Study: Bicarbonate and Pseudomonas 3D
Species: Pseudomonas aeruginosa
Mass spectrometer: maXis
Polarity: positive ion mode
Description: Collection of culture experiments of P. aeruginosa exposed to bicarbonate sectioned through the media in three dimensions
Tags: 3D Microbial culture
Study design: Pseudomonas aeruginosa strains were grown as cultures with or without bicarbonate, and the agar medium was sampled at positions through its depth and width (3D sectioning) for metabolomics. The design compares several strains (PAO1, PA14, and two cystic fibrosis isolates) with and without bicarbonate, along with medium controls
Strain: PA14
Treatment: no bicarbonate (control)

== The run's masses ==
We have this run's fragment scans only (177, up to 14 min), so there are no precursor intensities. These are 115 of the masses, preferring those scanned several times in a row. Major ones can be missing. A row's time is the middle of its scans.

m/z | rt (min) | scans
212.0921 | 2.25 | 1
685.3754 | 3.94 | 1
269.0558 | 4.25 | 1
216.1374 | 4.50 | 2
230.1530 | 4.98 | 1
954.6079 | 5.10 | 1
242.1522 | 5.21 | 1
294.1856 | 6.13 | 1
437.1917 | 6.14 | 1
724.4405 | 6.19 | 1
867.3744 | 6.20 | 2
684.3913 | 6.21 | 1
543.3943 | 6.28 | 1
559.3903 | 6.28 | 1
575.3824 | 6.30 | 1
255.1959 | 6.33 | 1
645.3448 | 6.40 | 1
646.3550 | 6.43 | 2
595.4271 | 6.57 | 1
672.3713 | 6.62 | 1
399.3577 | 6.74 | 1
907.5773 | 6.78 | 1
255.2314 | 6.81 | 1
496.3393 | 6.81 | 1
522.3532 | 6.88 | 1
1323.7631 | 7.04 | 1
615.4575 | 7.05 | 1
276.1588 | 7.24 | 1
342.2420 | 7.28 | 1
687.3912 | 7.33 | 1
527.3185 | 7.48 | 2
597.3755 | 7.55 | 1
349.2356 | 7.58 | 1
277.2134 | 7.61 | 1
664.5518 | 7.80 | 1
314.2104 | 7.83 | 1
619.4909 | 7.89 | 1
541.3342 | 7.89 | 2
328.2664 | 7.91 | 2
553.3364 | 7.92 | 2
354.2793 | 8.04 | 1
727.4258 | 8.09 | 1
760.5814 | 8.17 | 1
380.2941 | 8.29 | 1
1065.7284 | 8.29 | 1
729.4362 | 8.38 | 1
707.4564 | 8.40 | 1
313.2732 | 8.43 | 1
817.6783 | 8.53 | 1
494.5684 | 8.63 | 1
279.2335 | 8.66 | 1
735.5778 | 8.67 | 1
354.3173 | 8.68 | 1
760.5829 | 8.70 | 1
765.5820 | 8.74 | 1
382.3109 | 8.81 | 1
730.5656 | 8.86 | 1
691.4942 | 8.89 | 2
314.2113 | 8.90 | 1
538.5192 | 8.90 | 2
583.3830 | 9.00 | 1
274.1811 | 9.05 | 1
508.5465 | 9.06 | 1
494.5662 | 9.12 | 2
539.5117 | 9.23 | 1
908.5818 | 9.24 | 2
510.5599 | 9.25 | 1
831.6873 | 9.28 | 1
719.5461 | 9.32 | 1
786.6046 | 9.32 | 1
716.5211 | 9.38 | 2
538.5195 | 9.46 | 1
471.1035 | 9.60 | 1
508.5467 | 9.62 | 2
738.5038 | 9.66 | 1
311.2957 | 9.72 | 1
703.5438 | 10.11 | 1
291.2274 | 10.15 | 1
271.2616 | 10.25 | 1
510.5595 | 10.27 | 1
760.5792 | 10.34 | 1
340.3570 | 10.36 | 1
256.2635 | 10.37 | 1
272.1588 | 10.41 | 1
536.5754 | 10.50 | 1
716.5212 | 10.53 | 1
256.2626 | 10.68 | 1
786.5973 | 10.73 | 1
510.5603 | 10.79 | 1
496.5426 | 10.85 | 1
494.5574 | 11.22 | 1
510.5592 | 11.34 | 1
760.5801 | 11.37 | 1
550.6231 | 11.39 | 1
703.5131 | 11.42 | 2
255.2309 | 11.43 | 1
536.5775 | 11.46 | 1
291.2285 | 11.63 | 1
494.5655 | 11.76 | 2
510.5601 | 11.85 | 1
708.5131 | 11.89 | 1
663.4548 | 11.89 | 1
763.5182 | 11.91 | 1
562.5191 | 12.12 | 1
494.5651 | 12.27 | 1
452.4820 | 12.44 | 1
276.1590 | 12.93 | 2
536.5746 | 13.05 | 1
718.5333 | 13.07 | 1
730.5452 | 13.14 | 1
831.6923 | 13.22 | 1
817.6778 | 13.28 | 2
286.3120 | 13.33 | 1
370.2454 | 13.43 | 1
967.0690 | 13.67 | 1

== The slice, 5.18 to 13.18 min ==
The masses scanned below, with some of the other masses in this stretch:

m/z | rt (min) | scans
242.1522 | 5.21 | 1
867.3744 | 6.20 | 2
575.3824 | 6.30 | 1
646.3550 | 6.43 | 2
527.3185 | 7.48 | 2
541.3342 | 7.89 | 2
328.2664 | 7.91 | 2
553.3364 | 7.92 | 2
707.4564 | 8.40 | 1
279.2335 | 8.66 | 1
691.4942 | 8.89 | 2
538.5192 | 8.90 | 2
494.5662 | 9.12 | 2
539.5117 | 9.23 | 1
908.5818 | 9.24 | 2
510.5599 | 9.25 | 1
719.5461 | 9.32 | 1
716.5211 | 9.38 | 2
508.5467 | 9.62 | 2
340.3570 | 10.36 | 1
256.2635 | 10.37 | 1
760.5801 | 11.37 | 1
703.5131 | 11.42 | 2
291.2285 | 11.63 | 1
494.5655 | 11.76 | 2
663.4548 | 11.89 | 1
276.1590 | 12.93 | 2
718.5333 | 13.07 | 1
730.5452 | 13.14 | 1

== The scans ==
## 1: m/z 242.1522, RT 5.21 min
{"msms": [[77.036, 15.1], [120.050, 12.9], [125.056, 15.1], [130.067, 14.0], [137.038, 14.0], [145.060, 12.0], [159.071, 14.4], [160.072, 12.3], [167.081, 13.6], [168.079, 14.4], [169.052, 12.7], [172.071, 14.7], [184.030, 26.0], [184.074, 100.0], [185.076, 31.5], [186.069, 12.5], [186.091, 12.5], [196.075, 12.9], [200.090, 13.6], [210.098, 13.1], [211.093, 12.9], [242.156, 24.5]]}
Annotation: No confident formula. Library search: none.

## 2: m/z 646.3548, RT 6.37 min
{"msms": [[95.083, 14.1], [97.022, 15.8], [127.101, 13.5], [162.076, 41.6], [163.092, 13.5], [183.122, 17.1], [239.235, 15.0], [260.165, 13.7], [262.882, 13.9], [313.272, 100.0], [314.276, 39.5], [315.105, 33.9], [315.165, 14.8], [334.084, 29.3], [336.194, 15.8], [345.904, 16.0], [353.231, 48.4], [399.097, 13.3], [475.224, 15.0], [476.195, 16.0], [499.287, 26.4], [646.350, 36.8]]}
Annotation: Tentative composition C30H54NaO13+. The selected precursor is its M+1 isotope peak.

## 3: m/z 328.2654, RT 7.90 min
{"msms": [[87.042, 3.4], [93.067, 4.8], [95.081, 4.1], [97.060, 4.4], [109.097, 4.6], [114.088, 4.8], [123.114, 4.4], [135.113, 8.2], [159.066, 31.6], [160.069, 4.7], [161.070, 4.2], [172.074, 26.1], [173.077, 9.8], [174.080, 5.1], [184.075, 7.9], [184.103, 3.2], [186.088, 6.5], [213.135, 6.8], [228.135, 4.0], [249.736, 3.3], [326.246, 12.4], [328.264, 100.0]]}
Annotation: Tentative composition C22H34NO+. A better scan would help confirm this.

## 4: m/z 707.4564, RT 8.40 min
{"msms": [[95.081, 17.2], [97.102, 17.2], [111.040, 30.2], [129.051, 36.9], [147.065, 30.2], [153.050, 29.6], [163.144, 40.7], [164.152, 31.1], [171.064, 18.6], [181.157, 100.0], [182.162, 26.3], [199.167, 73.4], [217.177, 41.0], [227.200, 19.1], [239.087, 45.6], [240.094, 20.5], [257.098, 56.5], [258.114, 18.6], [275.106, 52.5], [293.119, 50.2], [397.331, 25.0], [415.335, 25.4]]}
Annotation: Tentative composition C36H67O13+. Much of the strong signal is not assigned to this ion.

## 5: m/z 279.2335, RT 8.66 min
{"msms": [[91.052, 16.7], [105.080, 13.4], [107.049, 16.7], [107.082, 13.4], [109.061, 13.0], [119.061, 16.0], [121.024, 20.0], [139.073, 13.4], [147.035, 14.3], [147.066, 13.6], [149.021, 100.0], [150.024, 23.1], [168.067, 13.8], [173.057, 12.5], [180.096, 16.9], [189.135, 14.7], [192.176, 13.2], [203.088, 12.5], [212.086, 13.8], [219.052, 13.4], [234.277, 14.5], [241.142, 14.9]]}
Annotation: No confident formula. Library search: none.

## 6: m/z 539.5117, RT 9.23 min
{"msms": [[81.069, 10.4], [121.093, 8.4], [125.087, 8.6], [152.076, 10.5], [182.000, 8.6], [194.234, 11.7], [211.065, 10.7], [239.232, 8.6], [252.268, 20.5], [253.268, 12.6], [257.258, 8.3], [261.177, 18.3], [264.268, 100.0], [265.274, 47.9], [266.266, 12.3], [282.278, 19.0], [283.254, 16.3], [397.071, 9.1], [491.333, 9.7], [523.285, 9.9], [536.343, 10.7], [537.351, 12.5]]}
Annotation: Likely the lipid Cer 33:2;O2 (C33H63NO3, [M+NH4]+). (p = 0.74).
Peaks: 282.278 = C18H36NO+; 264.268 = C18H34N+; 257.258 = C15H33N2O+; 252.268 = C17H34N+; 81.069 = C6H9+

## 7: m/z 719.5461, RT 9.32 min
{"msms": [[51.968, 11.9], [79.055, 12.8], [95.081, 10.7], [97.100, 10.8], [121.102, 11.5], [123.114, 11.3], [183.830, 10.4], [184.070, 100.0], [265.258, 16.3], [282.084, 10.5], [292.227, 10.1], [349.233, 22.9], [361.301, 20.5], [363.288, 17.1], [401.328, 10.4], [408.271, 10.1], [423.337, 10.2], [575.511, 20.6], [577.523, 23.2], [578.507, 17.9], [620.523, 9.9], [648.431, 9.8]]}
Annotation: Small ions: 121.102 C9H13+, 97.100 C7H13+, 79.055 C6H7+. No confident formula. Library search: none.

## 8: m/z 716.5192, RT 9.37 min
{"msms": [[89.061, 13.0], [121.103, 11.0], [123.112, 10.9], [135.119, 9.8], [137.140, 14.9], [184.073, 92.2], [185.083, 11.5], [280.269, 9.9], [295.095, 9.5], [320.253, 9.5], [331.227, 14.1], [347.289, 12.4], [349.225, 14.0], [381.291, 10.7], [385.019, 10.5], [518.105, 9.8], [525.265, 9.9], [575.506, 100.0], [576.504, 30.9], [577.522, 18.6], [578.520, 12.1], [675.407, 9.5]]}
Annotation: Tentative composition C39H75NO8P+. (p = 0.89). Likely class: Glycerophospholipids.
Peaks: 577.522 = C37H69O4+ (loss of C2H6NO4P); 575.506 = C37H67O4+ (loss of C2H8NO4P); 349.225 = C20H31NO4+•; 331.227 = C21H31O3+; 185.083 = C12H11NO+•; 184.073 = C5H15NO4P+

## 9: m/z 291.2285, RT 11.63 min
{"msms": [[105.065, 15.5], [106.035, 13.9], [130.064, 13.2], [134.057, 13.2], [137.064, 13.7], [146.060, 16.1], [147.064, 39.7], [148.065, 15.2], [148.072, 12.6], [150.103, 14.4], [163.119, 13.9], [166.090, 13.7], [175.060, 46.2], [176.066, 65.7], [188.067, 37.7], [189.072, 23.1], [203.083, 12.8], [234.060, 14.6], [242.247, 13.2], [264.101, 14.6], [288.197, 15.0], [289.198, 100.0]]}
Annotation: Small ions: 105.065 C3H9N2O2+. No confident formula. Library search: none.

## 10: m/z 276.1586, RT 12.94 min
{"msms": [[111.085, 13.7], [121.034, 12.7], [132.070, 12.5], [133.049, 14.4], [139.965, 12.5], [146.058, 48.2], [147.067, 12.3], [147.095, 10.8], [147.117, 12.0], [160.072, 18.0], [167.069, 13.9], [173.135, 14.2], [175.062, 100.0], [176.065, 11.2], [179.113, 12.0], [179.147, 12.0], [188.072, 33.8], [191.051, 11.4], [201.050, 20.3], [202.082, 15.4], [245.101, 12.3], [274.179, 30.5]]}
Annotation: Likely formula C16H21NO3 ([M+H]+, ion C16H22NO3+). Much of the strong signal is not assigned to this ion.

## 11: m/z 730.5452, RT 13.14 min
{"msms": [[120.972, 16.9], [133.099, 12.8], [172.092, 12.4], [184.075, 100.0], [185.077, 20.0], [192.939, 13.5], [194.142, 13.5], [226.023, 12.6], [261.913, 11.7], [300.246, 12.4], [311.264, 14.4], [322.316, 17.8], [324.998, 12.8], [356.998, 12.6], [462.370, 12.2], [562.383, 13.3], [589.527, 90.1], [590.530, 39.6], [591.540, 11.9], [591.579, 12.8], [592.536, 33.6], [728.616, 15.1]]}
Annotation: Losses from the precursor: C2H8NO4P to 589.527. No confident formula. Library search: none.

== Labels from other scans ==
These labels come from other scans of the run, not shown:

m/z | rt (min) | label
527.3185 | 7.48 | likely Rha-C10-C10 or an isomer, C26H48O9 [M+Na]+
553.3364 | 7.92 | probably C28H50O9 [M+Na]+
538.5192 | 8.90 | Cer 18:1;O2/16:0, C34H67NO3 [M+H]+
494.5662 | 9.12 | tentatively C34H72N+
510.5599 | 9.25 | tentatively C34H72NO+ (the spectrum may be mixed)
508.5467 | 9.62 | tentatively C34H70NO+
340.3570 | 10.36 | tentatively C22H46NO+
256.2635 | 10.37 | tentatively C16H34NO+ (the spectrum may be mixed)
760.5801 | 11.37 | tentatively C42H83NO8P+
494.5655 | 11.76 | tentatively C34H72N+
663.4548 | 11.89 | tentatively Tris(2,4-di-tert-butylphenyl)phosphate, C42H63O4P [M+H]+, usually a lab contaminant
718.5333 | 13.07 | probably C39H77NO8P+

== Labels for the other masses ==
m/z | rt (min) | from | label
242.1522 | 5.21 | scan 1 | no label
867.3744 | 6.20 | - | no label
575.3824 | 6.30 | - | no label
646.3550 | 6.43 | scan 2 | perhaps an isotope peak of C30H54NaO13+
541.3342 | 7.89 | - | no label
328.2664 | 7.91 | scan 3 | tentatively C22H34NO+
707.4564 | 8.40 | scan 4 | tentatively C36H67O13+ (the spectrum may be mixed)
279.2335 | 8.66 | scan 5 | no label
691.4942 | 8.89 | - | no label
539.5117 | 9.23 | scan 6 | likely Cer 33:2;O2, C33H63NO3 [M+NH4]+
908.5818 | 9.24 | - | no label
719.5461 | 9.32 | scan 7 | no label
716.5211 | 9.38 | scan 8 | tentatively C39H75NO8P+
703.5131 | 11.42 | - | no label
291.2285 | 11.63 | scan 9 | no label
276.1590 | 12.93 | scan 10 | probably C16H21NO3 [M+H]+ (the spectrum may be mixed)
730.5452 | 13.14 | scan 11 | no label